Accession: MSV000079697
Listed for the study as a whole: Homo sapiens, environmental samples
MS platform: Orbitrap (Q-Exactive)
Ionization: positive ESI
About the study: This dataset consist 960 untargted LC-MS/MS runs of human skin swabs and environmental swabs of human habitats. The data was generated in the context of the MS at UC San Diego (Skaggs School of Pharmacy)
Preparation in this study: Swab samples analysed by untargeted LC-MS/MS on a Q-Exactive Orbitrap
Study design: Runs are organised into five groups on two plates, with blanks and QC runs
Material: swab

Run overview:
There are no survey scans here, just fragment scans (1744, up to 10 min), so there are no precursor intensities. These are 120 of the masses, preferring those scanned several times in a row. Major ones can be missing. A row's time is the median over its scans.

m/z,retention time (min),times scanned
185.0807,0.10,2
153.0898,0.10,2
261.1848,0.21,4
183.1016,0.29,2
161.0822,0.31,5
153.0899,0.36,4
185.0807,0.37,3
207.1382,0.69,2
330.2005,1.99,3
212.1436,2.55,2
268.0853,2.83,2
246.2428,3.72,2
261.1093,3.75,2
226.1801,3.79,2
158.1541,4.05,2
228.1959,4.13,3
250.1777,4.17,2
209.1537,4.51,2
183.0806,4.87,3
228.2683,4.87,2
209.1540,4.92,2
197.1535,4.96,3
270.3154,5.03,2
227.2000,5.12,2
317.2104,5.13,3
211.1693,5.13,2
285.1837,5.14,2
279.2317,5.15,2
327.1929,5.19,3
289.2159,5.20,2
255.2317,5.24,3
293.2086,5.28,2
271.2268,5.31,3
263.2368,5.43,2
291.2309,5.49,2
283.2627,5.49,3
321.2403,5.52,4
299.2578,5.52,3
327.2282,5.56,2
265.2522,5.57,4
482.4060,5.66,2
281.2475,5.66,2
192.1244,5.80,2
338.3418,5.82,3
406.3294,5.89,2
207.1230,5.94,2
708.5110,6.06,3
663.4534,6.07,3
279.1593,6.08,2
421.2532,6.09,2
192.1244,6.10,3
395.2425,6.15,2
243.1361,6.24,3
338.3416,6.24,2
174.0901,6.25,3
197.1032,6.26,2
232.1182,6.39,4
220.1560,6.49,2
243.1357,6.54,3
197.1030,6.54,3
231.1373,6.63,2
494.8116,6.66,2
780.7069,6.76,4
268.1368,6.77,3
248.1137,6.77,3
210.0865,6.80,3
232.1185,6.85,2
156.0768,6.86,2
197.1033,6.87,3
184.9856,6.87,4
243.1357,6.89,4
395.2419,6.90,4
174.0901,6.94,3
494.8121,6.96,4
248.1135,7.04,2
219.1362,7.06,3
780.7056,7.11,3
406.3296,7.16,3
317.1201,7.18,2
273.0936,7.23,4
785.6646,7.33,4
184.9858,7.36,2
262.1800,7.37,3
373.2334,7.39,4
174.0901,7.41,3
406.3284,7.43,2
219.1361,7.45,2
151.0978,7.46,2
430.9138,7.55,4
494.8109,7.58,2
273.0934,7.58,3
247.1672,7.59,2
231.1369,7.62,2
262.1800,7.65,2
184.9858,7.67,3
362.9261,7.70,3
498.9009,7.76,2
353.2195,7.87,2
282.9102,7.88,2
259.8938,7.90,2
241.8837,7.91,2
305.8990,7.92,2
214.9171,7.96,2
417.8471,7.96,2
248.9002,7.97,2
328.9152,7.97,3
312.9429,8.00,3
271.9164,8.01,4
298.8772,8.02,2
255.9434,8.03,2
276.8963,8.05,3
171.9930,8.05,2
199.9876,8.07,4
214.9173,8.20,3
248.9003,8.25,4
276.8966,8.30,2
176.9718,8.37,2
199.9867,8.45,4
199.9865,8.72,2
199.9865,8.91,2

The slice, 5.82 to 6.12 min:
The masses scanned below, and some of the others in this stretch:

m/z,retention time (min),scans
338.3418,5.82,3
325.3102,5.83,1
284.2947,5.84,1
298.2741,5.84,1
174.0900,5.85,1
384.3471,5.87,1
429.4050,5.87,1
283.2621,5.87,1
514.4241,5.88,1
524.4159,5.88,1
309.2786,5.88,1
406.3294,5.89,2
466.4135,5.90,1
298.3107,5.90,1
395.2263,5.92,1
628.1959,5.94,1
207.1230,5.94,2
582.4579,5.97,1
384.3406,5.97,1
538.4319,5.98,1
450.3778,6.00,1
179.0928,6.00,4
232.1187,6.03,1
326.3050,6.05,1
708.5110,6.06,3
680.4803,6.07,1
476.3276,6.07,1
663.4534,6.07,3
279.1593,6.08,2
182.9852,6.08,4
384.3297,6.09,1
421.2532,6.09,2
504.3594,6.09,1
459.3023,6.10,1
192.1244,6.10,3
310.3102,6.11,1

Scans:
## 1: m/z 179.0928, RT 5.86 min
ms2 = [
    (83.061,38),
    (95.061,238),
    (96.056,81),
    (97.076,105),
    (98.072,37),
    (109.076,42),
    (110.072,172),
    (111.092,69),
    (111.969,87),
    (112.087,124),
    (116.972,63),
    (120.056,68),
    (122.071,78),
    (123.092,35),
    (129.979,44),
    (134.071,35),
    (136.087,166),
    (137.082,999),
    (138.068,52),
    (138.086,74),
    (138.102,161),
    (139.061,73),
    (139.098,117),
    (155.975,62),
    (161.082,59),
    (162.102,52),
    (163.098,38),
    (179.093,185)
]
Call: Ion C8H11N4O+, likely [M+H]+ of C8H10N4O; structure open.
Annotated peaks:
  m/z 95.061 C5H7N2+ loss of C3H4N2O
  m/z 96.056 C4H6N3+ loss of C4H5NO
  m/z 97.076 C5H9N2+ loss of C3H2N2O
  m/z 109.076 C6H9N2+ loss of C2H2N2O
  m/z 110.072 C5H8N3+ loss of C3H3NO
  m/z 111.092 C6H11N2+ loss of C2N2O
  m/z 112.087 C5H10N3+ loss of C3HNO
  m/z 120.056 C6H6N3+ loss of C2H5NO
  m/z 122.071 C6H8N3+ loss of C2H3NO
  m/z 136.087 C7H10N3+ loss of HNCO
  m/z 137.082 C6H9N4+ loss of C2H2O
  m/z 138.068 C6H8N3O+ loss of C2H3N
  m/z 139.061 C5H7N4O+ loss of C3H4
  m/z 161.082 C8H9N4+ loss of H2O
  m/z 179.093 C8H11N4O+ precursor

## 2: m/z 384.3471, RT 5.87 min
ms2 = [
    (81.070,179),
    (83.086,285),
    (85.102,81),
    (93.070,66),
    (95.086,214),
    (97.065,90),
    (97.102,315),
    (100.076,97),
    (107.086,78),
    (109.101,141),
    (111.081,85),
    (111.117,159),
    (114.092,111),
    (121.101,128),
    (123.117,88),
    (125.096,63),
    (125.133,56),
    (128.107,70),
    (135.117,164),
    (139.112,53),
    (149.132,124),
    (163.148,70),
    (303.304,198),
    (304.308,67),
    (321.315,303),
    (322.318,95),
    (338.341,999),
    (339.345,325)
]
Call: Ion C23H46NO3+, likely [M+H]+ of C23H45NO3; structure open.

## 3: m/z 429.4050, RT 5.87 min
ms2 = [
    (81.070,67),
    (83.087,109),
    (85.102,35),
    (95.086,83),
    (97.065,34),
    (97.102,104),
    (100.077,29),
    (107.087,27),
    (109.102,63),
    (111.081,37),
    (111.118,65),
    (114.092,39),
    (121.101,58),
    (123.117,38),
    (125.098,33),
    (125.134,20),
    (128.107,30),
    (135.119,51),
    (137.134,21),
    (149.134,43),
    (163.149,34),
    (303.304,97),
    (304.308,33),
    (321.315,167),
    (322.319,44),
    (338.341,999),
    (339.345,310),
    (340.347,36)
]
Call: By mass alone: 121.101 C9H13+, 109.102 C8H13+, 97.102 C7H13+, 95.086 C7H11+, 81.070 C6H9+. Formula: undetermined. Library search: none.

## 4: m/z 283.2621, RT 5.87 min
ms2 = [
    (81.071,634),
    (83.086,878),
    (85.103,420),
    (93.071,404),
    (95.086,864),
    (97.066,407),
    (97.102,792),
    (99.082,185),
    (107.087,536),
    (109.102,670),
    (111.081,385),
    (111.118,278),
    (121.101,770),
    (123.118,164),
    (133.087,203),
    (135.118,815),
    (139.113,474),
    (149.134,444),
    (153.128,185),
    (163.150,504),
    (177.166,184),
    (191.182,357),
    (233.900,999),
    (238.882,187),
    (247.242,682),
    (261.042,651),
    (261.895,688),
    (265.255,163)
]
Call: Composition C18H35O2+; not identified further. This scan alone may not settle the call.

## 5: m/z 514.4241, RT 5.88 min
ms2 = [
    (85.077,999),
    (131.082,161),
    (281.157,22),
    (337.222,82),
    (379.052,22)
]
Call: By mass alone: 131.082 C5H11N2O2+, 85.077 C4H9N2+. Formula: undetermined. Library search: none.

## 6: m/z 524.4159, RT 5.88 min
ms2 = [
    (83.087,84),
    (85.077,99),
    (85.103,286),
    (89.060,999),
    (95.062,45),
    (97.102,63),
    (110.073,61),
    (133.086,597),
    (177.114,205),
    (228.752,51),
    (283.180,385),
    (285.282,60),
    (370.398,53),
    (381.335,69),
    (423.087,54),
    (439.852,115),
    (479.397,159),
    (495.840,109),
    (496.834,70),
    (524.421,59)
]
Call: Tentative composition C27H58NO8+. Another ion of the same compound would help confirm this.
Annotated peaks:
  m/z 83.087 C6H11+
  m/z 97.102 C7H13+
  m/z 479.397 C26H55O7+ loss of CH3NO
  m/z 524.421 C27H58NO8+ precursor

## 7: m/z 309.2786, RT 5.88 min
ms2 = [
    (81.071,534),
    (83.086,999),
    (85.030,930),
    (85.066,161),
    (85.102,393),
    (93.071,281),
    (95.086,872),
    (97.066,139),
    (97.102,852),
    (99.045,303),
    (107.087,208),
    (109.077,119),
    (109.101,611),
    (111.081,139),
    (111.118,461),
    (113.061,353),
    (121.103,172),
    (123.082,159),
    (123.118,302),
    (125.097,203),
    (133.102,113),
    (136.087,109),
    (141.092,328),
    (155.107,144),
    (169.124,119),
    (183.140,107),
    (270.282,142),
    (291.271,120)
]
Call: By mass alone: 155.107 C9H15O2+, 141.092 C8H13O2+, 136.087 C7H10N3+, 123.118 C9H15+, 111.081 C7H11O+, 109.101 C8H13+, 97.102 C7H13+, 95.086 C7H11+, 83.086 C6H11+. Formula: undetermined. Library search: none.

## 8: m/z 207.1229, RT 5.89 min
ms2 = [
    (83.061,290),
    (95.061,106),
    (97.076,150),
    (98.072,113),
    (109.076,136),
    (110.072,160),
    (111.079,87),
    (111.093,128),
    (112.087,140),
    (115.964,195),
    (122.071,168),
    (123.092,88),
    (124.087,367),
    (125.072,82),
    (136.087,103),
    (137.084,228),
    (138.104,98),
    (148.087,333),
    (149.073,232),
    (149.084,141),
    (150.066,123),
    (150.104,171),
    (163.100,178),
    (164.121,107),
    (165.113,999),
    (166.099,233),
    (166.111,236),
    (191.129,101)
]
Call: Tentative composition C10H15N4O+. The call may need more than this one scan.
Annotated peaks:
  m/z 83.061 C4H7N2+
  m/z 95.061 C5H7N2+
  m/z 97.076 C5H9N2+
  m/z 98.072 C4H8N3+
  m/z 109.076 C6H9N2+ loss of C4H6N2O
  m/z 110.072 C5H8N3+ loss of C5H7NO
  m/z 112.087 C5H10N3+ loss of C5H5NO
  m/z 122.071 C6H8N3+ loss of C4H7NO
  m/z 123.092 C7H11N2+ loss of C3H4N2O
  m/z 124.087 C6H10N3+ loss of C4H5NO
  m/z 125.072 C6H9N2O+ loss of C4H6N2
  m/z 136.087 C7H10N3+ loss of C3H5NO
  m/z 137.084 C8H11NO+•
  m/z 148.087 C8H10N3+ loss of C2H5NO
  m/z 149.084 C9H11NO+•
  m/z 150.066 C7H8N3O+ loss of C3H7N
  m/z 165.113 C8H13N4+ loss of C2H2O
  m/z 166.099 C8H12N3O+ loss of C2H3N
  m/z 166.111 C9H14N2O+•

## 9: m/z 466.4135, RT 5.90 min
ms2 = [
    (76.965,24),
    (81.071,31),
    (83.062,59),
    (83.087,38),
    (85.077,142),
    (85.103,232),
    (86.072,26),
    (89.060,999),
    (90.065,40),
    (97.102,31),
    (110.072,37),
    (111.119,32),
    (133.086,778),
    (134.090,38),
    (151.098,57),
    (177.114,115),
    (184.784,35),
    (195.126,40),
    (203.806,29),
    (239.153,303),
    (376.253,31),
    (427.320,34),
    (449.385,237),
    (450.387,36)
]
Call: By mass alone: 151.098 C7H11N4+, 89.060 C4H9O2+. Often a marker: 89.060 (polyethylene glycol unit); isomers are possible. Formula: undetermined. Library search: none.

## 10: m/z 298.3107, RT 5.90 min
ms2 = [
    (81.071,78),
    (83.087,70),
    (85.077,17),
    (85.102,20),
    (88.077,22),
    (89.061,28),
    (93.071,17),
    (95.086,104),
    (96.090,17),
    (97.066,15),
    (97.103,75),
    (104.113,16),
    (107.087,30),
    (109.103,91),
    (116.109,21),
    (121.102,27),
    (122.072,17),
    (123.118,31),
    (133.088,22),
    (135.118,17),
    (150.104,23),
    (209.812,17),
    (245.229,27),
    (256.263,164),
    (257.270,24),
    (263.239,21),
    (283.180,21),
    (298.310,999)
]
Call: Composition C19H40NO+; not identified further.

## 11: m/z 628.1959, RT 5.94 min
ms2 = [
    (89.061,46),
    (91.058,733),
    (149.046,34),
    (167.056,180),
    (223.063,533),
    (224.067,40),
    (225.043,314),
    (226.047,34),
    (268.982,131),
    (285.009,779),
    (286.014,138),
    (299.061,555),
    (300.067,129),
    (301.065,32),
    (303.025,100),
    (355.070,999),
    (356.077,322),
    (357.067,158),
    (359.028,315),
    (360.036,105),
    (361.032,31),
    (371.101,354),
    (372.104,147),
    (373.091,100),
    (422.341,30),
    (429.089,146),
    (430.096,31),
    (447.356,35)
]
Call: Reads as siloxane background ion.

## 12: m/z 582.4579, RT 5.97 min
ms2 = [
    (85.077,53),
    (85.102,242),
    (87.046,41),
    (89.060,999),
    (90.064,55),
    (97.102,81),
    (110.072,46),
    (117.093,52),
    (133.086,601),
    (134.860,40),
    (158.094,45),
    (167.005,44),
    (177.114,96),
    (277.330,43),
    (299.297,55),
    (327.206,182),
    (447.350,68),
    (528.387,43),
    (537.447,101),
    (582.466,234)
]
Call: Tentatively CCCCCCCCCCCCCCCC(=O)OCCOCCOCCOCCOCCOCCOCCO or a related isomer (C30H60O9, [M+NH4]+). Likely class: Fatty Acyls. This scan alone may not settle the call.
Annotated peaks:
  m/z 85.102 C6H13+
  m/z 89.060 C4H9O2+
  m/z 97.102 C7H13+
  m/z 133.086 C6H13O3+
  m/z 299.297 C19H39O2+
  m/z 582.466 C30H64NO9+ precursor

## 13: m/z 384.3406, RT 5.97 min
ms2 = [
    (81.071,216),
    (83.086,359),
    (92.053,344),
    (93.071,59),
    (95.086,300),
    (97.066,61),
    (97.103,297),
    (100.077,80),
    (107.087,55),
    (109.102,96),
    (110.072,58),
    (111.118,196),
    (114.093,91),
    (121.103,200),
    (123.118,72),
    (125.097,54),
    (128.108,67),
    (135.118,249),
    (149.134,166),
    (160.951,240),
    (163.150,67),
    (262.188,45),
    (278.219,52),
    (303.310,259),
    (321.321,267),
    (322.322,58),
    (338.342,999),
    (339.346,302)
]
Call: By mass alone: 125.097 C8H13O+, 107.087 C8H11+, 95.086 C7H11+, 93.071 C7H9+, 83.086 C6H11+. Formula: undetermined. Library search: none.

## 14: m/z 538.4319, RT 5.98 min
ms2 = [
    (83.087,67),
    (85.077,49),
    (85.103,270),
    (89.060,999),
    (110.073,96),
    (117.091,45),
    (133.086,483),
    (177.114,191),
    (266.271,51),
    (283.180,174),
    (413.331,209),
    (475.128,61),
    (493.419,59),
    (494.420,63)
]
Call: Ion C28H60NO8+, likely [M+NH4]+ of C28H56O8; structure open.
Possible structures for C28H56O8 [M+NH4]+ (probability):
  CCCCCCCCCCCCCCCC(=O)OCCOCCOCCOCCOCCOCCO (0.34)
  none of these (0.66)
Annotated peaks:
  m/z 83.087 C6H11+
  m/z 117.091 C6H13O2+
  m/z 283.180 C15H25NO4+•

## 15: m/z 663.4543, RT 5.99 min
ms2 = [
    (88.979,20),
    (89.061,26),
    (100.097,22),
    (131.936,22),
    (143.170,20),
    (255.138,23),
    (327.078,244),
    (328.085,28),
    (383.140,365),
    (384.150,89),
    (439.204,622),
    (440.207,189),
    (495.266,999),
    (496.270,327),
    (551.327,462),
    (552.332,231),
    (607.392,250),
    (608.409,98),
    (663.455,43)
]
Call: Neutral formula C42H63O4P ([M+H]+); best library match Tris(2,4-di-tert-butylphenyl)phosphate, SMILES CC(C)(C)c1ccc(OP(=O)(Oc2ccc(C(C)(C)C)cc2C(C)(C)C)Oc2ccc(C(C)(C)C)cc2C(C)(C)C)c(C(C)(C)C)c1.
Annotated peaks:
  m/z 327.078 C18H16O4P+
  m/z 439.204 C26H32O4P+
  m/z 607.392 C38H56O4P+ loss of C4H8
  m/z 663.455 C42H64O4P+ precursor

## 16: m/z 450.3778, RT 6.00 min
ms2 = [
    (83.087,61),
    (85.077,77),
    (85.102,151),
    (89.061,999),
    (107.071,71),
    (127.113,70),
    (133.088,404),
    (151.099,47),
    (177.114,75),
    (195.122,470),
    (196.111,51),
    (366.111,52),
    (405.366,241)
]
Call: Tentative composition C24H52NO6+. This scan alone may not settle the call.

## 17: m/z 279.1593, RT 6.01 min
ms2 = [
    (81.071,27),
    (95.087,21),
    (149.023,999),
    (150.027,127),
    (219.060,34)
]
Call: Ion C16H23O4+, likely [M+H]+ of C16H22O4; structure open. Likely class: Benzene and substituted derivatives.
Annotated peaks:
  m/z 149.023 C8H5O3+

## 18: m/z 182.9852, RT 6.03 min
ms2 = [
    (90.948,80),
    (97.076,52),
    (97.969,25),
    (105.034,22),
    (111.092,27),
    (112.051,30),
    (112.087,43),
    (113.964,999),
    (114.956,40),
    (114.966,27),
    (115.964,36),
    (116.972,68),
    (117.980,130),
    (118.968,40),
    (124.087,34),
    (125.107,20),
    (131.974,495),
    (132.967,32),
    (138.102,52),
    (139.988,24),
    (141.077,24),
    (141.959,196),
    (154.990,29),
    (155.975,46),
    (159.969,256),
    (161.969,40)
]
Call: Reads as inorganic or metal-containing ion.

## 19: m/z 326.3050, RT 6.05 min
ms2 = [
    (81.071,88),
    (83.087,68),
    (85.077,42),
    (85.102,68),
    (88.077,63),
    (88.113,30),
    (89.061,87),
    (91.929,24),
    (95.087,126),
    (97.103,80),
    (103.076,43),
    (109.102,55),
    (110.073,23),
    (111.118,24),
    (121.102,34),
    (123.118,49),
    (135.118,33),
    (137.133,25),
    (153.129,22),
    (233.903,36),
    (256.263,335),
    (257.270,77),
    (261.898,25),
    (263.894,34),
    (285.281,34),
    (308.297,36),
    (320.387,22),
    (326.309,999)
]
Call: Composition C20H40NO2+; not identified further. This scan alone may not settle the call.

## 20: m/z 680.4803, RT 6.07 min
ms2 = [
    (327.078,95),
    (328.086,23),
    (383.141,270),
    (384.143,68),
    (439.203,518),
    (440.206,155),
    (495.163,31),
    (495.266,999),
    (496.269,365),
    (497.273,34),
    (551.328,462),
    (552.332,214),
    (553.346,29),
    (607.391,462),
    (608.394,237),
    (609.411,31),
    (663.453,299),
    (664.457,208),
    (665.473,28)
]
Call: Elutes with scan 15, and together they fit one molecule, C42H63O4P, as [M+H]+ there and [M+NH4]+ here. So this ion is probably C42H67NO4P+.

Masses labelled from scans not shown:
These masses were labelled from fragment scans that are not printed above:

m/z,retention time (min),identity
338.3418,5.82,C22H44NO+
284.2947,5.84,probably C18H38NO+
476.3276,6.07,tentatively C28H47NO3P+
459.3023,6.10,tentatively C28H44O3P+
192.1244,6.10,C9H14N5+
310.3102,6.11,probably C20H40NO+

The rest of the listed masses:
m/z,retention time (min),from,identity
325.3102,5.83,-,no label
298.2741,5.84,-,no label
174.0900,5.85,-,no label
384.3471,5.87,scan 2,probably C23H45NO3 [M+H]+
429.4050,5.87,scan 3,no label
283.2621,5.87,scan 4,probably C18H35O2+
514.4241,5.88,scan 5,no label
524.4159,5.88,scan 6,tentatively C27H58NO8+
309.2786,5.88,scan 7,no label
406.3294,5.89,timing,probably [M+Na]+ of the molecule that gives 384.3471 (C23H45NO3)
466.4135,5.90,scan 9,no label
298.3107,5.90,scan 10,probably C19H40NO+
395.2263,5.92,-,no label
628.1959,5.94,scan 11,probably a siloxane background ion
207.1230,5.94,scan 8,tentatively C10H15N4O+
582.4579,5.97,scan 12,"tentatively CCCCCCCCCCCCCCCC(=O)OCCOCCOCCOCCOCCOCCOCCO or an isomer, C30H60O9 [M+NH4]+, usually a lab contaminant"
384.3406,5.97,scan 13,no label
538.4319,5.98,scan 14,probably C28H56O8 [M+NH4]+
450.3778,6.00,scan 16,tentatively C24H52NO6+
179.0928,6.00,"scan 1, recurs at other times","probably C8H10N4O [M+H]+ (perhaps background, or a peak's tail)"
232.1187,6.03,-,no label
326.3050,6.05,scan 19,probably C20H40NO2+
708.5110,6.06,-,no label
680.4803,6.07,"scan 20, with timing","probably [M+NH4]+ of the molecule that gives 663.4534 (putatively Tris(2,4-di-tert-butylphenyl)phosphate), usually a lab contaminant"
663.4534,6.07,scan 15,"putatively Tris(2,4-di-tert-butylphenyl)phosphate, C42H63O4P [M+H]+, usually a lab contaminant"
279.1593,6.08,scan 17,probably C16H22O4 [M+H]+
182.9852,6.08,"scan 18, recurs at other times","probably an inorganic or metal-containing ion (perhaps background, or a peak's tail)"
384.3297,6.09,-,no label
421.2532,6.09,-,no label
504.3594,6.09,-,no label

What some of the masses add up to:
- At 5.87 min, 2 masses probably come from one molecule, C23H45NO3: 384.3471 [M+H]+ and 406.3294 [M+Na]+.
- At 6.07 min, 2 masses probably come from one molecule, putatively Tris(2,4-di-tert-butylphenyl)phosphate (C42H63O4P), usually a lab contaminant: 663.4534 [M+H]+ and 680.4803 [M+NH4]+.